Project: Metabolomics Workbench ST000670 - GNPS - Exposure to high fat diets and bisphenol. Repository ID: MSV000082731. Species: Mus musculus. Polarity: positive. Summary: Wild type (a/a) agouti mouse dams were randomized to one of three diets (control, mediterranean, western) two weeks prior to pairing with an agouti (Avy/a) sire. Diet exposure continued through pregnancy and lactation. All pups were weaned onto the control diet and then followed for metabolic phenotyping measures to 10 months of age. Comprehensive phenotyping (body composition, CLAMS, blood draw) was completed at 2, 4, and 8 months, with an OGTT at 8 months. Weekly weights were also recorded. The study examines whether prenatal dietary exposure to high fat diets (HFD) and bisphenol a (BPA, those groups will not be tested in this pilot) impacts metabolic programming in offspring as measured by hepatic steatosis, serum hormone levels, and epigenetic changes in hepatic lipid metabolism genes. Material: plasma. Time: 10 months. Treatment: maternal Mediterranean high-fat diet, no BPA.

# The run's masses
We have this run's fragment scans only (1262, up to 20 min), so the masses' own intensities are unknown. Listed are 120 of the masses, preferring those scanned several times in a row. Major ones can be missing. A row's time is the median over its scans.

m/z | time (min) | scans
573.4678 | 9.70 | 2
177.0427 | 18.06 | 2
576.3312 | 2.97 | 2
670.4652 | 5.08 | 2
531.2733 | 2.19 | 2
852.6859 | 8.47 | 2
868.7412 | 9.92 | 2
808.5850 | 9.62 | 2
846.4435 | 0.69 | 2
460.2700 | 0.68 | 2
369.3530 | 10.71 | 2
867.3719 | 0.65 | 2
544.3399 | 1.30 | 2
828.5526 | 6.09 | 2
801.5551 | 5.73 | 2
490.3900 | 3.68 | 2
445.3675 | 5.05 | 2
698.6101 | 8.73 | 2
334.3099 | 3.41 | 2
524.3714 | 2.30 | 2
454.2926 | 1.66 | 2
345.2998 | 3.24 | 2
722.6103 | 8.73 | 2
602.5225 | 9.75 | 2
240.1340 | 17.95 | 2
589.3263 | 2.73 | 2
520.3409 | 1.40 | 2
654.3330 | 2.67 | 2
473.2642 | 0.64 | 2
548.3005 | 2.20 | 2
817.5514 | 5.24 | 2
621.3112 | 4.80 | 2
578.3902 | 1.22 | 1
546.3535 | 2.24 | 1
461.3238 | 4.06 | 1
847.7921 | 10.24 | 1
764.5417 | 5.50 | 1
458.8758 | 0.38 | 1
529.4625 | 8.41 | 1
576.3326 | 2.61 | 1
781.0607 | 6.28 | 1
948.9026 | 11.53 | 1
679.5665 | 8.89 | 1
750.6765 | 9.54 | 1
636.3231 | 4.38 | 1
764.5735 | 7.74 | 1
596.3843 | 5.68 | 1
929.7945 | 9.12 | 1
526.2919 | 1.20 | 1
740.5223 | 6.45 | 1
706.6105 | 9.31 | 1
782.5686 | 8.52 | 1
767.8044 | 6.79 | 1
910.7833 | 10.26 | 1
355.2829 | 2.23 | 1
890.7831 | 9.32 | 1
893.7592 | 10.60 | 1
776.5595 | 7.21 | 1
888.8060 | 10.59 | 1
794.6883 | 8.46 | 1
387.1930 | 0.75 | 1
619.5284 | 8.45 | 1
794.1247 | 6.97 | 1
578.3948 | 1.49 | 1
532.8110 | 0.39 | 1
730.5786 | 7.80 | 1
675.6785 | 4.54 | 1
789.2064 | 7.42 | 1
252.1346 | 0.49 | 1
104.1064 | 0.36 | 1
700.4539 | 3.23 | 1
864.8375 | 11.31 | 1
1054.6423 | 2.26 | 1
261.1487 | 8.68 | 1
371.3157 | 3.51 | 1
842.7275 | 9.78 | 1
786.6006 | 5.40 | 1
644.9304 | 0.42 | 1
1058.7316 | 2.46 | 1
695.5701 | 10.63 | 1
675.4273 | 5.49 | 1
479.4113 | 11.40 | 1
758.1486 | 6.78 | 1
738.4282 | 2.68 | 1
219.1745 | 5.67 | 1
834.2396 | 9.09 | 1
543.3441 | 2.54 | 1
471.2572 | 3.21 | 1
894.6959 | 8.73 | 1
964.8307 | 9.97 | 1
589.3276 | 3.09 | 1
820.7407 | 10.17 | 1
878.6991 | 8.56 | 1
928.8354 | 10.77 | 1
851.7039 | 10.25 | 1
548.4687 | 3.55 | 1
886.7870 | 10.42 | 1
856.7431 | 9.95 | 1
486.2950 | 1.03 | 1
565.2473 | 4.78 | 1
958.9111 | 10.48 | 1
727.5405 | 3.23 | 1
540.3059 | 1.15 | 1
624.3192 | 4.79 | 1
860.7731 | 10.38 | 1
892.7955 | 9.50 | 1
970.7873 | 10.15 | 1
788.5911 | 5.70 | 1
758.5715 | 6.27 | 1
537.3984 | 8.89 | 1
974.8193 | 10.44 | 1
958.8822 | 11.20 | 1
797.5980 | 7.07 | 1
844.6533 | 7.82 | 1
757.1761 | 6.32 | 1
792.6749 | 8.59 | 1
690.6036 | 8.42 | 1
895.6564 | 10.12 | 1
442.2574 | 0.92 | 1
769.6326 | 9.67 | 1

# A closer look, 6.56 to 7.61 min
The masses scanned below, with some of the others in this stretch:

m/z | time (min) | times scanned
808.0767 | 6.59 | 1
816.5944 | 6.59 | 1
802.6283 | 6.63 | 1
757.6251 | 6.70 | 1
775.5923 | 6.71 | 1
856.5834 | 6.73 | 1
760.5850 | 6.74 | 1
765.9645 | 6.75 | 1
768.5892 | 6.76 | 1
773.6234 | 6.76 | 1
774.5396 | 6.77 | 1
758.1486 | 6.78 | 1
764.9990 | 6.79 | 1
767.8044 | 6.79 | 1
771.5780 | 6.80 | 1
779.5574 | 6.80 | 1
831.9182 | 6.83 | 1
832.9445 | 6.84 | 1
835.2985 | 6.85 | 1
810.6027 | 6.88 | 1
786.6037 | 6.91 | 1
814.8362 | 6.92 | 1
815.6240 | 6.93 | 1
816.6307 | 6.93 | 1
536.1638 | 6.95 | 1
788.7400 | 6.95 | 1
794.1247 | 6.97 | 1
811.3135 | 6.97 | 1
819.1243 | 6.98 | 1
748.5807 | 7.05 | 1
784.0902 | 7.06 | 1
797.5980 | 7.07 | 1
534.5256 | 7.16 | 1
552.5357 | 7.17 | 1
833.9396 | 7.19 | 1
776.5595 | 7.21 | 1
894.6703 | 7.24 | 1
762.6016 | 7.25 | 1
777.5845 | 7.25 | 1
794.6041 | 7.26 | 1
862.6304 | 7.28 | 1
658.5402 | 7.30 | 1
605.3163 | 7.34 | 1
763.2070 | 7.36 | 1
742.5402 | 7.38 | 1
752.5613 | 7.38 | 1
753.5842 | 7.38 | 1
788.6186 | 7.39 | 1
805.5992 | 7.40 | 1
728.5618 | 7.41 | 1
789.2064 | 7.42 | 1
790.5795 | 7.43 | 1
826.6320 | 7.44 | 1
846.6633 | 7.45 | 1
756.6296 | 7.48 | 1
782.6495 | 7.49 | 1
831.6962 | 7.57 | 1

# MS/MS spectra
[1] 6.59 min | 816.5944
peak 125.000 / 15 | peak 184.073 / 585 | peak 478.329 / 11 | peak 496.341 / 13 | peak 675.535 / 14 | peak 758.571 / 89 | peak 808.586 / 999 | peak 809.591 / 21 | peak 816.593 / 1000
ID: Tentative composition C46H84NNaO7P+. This ion alone may not settle the call.

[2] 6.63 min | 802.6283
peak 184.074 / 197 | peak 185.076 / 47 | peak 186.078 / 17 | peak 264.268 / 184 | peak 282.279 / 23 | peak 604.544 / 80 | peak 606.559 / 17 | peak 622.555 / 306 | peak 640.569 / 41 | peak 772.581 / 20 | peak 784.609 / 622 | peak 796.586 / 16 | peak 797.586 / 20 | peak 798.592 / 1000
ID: Tentative composition C48H84NO8+. A better scan would help confirm this. (p = 0.83).
Peak assignments:
  264.268 C18H34N+
  622.555 C42H72NO2+
  640.569 C42H74NO3+
  784.609 C48H82NO7+

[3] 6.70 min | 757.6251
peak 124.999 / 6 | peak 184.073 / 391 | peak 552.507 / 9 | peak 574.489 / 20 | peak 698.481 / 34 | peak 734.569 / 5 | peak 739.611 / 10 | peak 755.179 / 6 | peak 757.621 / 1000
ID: SM 38:2;O2, C43H85N2O6P, [M+H]+; sphingomyelin by its class-specific fragments.
Peak assignments:
  184.073 C5H15NO4P+
  757.621 C43H86N2O6P+ (precursor)

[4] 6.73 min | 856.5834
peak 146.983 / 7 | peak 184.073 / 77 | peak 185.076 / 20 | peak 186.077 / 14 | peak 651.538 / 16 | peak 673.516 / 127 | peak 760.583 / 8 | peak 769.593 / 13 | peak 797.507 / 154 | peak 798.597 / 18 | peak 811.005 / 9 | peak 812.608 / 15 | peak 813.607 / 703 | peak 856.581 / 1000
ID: Tentative composition C48H84NNaO8P+.

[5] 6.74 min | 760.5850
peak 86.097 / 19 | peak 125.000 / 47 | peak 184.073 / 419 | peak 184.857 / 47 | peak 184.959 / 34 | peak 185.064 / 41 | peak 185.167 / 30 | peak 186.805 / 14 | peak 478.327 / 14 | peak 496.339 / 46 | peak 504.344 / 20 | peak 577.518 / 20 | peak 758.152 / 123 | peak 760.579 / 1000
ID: PC 34:1, C42H82NO8P, [M+H]+; phosphatidylcholine by its class-specific fragments.
Peak assignments:
  86.097 C5H12N+
  125.000 C2H6O4P+
  184.073 C5H15NO4P+
  496.339 C24H51NO7P+
  504.344 C26H51NO6P+
  577.518 C37H69O4+
  760.579 C42H83NO8P+ (precursor)

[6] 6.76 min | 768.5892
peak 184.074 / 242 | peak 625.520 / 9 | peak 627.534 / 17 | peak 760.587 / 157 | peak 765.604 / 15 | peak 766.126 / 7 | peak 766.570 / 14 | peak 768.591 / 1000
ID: [M+H]+ of PC O-36:4, C44H82NO7P (rule-based lipid annotation).
Peak assignments:
  184.074 C5H15NO4P+
  627.534 C41H71O4+
  768.591 C44H83NO7P+ (precursor)

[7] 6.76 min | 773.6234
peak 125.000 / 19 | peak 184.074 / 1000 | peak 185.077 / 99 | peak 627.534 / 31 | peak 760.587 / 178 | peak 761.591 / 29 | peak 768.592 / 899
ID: Tentative composition C43H86N2O7P+.

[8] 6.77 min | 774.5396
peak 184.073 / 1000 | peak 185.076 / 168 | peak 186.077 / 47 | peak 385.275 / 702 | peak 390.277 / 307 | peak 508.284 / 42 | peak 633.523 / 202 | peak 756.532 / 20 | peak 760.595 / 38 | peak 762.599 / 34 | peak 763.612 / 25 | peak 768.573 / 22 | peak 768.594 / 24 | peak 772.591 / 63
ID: The ion is C45H77NO7P+. (p = 0.99). Likely class: Glycerophospholipids.
Peak assignments:
  184.073 C5H15NO4P+
  508.284 C27H43NO6P+

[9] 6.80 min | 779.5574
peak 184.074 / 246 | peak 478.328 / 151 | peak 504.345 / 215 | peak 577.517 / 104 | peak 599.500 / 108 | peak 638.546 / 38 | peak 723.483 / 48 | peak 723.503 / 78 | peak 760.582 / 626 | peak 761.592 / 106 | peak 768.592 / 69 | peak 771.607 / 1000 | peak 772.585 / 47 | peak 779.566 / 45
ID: Tentative composition C40H80N2O10P+. Much of the strong signal is not assigned to this ion.

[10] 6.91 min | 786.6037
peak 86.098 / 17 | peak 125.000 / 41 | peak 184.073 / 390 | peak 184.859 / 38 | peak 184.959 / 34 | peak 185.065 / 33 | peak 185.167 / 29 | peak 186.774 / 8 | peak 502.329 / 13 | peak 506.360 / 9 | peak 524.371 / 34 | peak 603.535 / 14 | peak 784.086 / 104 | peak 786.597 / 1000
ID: [M+H]+ of PC 36:2, C44H84NO8P (rule-based lipid annotation).
Peak assignments:
  86.098 C5H12N+
  125.000 C2H6O4P+
  184.073 C5H15NO4P+
  524.371 C26H55NO7P+
  786.597 C44H85NO8P+ (precursor)

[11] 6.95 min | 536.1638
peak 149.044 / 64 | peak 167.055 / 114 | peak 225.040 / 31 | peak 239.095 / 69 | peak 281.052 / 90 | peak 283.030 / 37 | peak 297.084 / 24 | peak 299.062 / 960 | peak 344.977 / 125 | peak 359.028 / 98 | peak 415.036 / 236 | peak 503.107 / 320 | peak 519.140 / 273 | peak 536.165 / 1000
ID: Reads as siloxane background ion. (p = 0.95)

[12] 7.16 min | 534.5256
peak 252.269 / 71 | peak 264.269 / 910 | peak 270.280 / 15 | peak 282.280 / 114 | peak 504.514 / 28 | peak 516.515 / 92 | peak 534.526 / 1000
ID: The ion is C35H68NO2+. (p = 1.00). Likely class: Sphingolipids.
Peak assignments:
  252.269 C17H34N+
  264.269 C18H34N+
  282.280 C18H36NO+
  516.515 C35H66NO+
  534.526 C35H68NO2+ (precursor)

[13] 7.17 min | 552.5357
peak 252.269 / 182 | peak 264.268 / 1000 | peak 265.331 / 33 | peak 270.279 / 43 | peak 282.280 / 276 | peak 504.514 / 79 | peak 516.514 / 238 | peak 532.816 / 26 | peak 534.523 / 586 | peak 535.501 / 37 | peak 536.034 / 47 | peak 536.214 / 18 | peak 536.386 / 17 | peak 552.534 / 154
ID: The fragments point to ceramide: Cer 18:1;O2/17:0, C35H69NO3, [M+H]+.
Peak assignments:
  252.269 C17H34N+
  264.268 C18H34N+
  270.279 C17H36NO+
  282.280 C18H36NO+
  504.514 C34H66NO+
  516.514 C35H66NO+
  534.523 C35H68NO2+
  552.534 C35H70NO3+ (precursor)

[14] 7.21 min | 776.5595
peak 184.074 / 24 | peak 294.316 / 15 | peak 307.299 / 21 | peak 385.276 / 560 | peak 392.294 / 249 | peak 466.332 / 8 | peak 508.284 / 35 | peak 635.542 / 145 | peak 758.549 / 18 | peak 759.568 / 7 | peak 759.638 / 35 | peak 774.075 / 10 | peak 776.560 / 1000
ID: Tentatively the lipid PE O-40:7 (C45H78NO7P, [M+H]+). (p = 0.51).
Peak assignments:
  184.074 C5H15NO4P+
  508.284 C27H43NO6P+
  635.542 C43H71O3+
  776.560 C45H79NO7P+ (precursor)

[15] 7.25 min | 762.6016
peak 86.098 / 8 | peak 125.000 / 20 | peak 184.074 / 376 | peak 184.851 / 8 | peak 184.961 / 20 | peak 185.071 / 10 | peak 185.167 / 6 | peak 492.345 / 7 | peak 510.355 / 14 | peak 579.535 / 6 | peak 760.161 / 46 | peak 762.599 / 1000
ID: phosphatidylcholine; PC 34:0; C42H84NO8P; [M+H]+.
Peak assignments:
  125.000 C2H6O4P+
  184.074 C5H15NO4P+
  762.599 C42H85NO8P+ (precursor)

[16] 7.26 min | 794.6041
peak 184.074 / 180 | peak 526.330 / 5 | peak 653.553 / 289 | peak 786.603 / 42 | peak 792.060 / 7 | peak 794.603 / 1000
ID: Level 3: PC O-38:5 | C46H84NO7P | [M+H]+.
Peak assignments:
  184.074 C5H15NO4P+
  794.603 C46H85NO7P+ (precursor)

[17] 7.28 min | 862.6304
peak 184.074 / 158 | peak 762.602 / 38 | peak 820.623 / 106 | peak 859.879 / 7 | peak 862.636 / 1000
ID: Ion C50H89NO8P+, likely [M+H]+ of C50H88NO8P; structure open. (p = 0.71). Likely class: Glycerophospholipids.
Peak assignments:
  184.074 C5H15NO4P+
  820.623 C48H87NO7P+
  862.636 C50H89NO8P+ (precursor)

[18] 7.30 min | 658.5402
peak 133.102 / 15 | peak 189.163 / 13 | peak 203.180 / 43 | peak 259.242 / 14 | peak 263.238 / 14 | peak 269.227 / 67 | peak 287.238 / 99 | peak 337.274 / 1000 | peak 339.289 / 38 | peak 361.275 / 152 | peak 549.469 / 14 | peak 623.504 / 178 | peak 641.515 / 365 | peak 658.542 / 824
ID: Lipid: DG 18:2_20:4 (C41H68O5, [M+NH4]+).
Peak assignments:
  203.180 C15H23+
  269.227 C20H29+
  287.238 C20H31O+
  337.274 C21H37O3+
  361.275 C23H37O3+
  623.504 C41H67O4+
  641.515 C41H69O5+
  658.542 C41H72NO5+ (precursor)

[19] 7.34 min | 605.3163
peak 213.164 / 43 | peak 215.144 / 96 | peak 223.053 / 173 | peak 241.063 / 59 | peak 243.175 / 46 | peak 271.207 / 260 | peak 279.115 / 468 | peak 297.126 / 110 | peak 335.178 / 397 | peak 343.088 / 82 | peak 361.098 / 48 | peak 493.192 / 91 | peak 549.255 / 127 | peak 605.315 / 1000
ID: Tentative: Bis (2,4-di-tert-butylphenyl) pentaerythritol diphosphite (C33H50O6P2, [M+H]+), CC(C)(C)c1ccc(OP2OCC3(CO2)COP(Oc2ccc(C(C)(C)C)cc2C(C)(C)C)OC3)c(C(C)(C)C)c1, or a close isomer.
Peak assignments:
  213.164 C16H21+
  215.144 C15H19O+
  223.053 C11H12O3P+
  243.175 C17H23O+
  271.207 C19H27O+
  605.315 C33H51O6P2+ (precursor)

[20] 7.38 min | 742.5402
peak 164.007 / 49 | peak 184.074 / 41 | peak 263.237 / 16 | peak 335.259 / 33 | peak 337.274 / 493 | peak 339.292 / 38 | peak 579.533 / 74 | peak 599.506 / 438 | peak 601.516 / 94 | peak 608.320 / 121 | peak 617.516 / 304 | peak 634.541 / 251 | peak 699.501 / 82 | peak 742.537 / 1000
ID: Tentative composition C39H78NNaO8P+. (p = 0.77). Likely class: Glycerophospholipids.
Peak assignments:
  339.292 C21H39O3+
  601.516 C37H70NaO4+
  699.501 C37H73NaO8P+
  742.537 C39H78NNaO8P+ (precursor)

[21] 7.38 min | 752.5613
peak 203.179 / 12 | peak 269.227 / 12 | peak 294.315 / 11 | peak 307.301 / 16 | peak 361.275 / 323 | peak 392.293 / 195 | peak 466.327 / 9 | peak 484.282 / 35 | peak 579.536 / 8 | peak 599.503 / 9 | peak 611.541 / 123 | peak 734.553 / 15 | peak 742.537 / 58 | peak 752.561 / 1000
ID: Lipid PE O-38:5 (C43H78NO7P, [M+H]+); chains and positions are not fixed. (p = 0.99).
Peak assignments:
  307.301 C21H39O+
  361.275 C23H37O3+
  484.282 C25H43NO6P+
  611.541 C41H71O3+
  734.553 C43H77NO6P+
  752.561 C43H79NO7P+ (precursor)

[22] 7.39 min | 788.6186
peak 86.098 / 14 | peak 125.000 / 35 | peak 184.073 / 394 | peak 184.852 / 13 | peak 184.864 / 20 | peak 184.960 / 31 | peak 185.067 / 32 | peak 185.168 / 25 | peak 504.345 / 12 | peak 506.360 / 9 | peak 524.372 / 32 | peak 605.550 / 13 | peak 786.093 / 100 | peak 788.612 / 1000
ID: phosphatidylcholine; PC 36:1; C44H86NO8P; [M+H]+.
Peak assignments:
  125.000 C2H6O4P+
  184.073 C5H15NO4P+
  524.372 C26H55NO7P+
  788.612 C44H87NO8P+ (precursor)

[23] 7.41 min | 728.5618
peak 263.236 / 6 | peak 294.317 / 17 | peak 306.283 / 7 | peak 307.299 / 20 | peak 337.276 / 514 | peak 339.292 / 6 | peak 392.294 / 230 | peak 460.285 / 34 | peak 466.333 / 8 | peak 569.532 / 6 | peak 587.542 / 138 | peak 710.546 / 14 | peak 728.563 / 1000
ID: Tentatively the lipid PE O-36:3 (C41H78NO7P, [M+H]+). (p = 0.52).
Peak assignments:
  337.276 C21H37O3+
  460.285 C23H43NO6P+
  587.542 C39H71O3+
  728.563 C41H79NO7P+ (precursor)

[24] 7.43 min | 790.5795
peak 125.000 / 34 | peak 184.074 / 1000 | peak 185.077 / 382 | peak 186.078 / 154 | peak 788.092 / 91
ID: Lipid: PC O-38:7 (C46H80NO7P, [M+H]+).
Peak assignments:
  184.074 C5H15NO4P+

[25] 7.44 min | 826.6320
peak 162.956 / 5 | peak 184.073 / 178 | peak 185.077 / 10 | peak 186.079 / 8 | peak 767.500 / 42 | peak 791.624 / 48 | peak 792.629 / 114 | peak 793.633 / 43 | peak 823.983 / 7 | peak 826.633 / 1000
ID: Tentative composition C47H89NO8P+. (p = 0.72).
Peak assignments:
  184.073 C5H15NO4P+
  826.633 C47H89NO8P+ (precursor)

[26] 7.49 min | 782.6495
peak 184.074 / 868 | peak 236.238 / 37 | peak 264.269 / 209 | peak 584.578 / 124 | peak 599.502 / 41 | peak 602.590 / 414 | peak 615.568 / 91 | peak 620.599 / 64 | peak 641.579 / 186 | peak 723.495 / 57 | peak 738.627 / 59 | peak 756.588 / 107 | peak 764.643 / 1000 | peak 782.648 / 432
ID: Precursor loses H2O to 764.643, C6H12O6 to 602.590.

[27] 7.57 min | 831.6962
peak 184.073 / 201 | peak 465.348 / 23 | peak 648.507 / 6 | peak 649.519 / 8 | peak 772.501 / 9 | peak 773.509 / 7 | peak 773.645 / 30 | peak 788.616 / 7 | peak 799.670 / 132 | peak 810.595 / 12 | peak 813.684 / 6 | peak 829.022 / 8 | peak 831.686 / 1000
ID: Tentative composition C47H96N2O7P+. A better scan would help confirm this. (p = 0.68).
Peak assignments:
  184.073 C5H15NO4P+
  465.348 C23H50N2O5P+
  649.519 C36H74O7P+
  773.645 C45H90O7P+
  799.670 C46H92N2O6P+

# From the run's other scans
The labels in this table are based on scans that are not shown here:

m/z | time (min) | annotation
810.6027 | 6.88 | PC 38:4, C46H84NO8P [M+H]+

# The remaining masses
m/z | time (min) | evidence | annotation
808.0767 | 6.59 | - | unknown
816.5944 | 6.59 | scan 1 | tentatively C46H84NNaO7P+
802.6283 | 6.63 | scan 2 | tentatively C48H84NO8+
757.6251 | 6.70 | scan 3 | SM 38:2;O2, C43H85N2O6P [M+H]+
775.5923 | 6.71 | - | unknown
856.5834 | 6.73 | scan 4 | tentatively C48H84NNaO8P+
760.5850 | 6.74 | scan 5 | PC 34:1, C42H82NO8P [M+H]+
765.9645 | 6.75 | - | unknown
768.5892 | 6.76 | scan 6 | PC O-36:4, C44H82NO7P [M+H]+
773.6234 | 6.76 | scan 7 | tentatively C43H86N2O7P+
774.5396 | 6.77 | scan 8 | C45H77NO7P+
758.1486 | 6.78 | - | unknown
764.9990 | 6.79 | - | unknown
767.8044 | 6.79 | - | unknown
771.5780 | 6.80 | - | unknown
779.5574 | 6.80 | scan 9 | tentatively C40H80N2O10P+ (the spectrum may be mixed)
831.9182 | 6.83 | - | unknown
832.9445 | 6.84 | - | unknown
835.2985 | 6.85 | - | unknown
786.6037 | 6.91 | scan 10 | PC 36:2, C44H84NO8P [M+H]+
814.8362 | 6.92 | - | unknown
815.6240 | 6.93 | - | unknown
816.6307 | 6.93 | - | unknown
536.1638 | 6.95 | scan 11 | probably a siloxane background ion
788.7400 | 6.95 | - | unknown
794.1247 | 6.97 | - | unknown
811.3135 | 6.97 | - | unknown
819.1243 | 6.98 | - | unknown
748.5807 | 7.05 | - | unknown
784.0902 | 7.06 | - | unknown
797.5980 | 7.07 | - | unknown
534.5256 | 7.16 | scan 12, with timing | probably [M+H-H2O]+ of the molecule that gives 552.5357 (Cer 18:1;O2/17:0)
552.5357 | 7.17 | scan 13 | Cer 18:1;O2/17:0, C35H69NO3 [M+H]+
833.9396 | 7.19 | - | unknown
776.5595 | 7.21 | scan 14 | tentatively PE O-40:7, C45H78NO7P [M+H]+
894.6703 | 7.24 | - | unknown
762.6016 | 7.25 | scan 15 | PC 34:0, C42H84NO8P [M+H]+
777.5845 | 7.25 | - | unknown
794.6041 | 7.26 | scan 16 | PC O-38:5, C46H84NO7P [M+H]+
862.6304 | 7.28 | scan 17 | probably C50H88NO8P [M+H]+
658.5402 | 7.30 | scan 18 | DG 18:2_20:4, C41H68O5 [M+NH4]+
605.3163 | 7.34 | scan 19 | tentatively Bis (2,4-di-tert-butylphenyl) pentaerythritol diphosphite or an isomer, C33H50O6P2 [M+H]+, usually a lab contaminant
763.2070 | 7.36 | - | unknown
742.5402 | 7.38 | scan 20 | tentatively C39H78NNaO8P+
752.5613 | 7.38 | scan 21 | PE O-38:5, C43H78NO7P [M+H]+
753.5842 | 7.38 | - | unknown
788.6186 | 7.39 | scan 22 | PC 36:1, C44H86NO8P [M+H]+
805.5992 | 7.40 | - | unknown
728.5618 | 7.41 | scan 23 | tentatively PE O-36:3, C41H78NO7P [M+H]+
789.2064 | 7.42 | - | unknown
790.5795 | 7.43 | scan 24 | PC O-38:7, C46H80NO7P [M+H]+
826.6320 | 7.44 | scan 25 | tentatively C47H89NO8P+
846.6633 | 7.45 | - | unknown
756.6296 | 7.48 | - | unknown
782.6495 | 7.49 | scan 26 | unknown
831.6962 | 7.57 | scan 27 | tentatively C47H96N2O7P+

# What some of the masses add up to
- At 7.17 min, 2 masses probably come from one molecule, Cer 18:1;O2/17:0 (C35H69NO3): 552.5357 [M+H]+ and 534.5256 [M+H-H2O]+.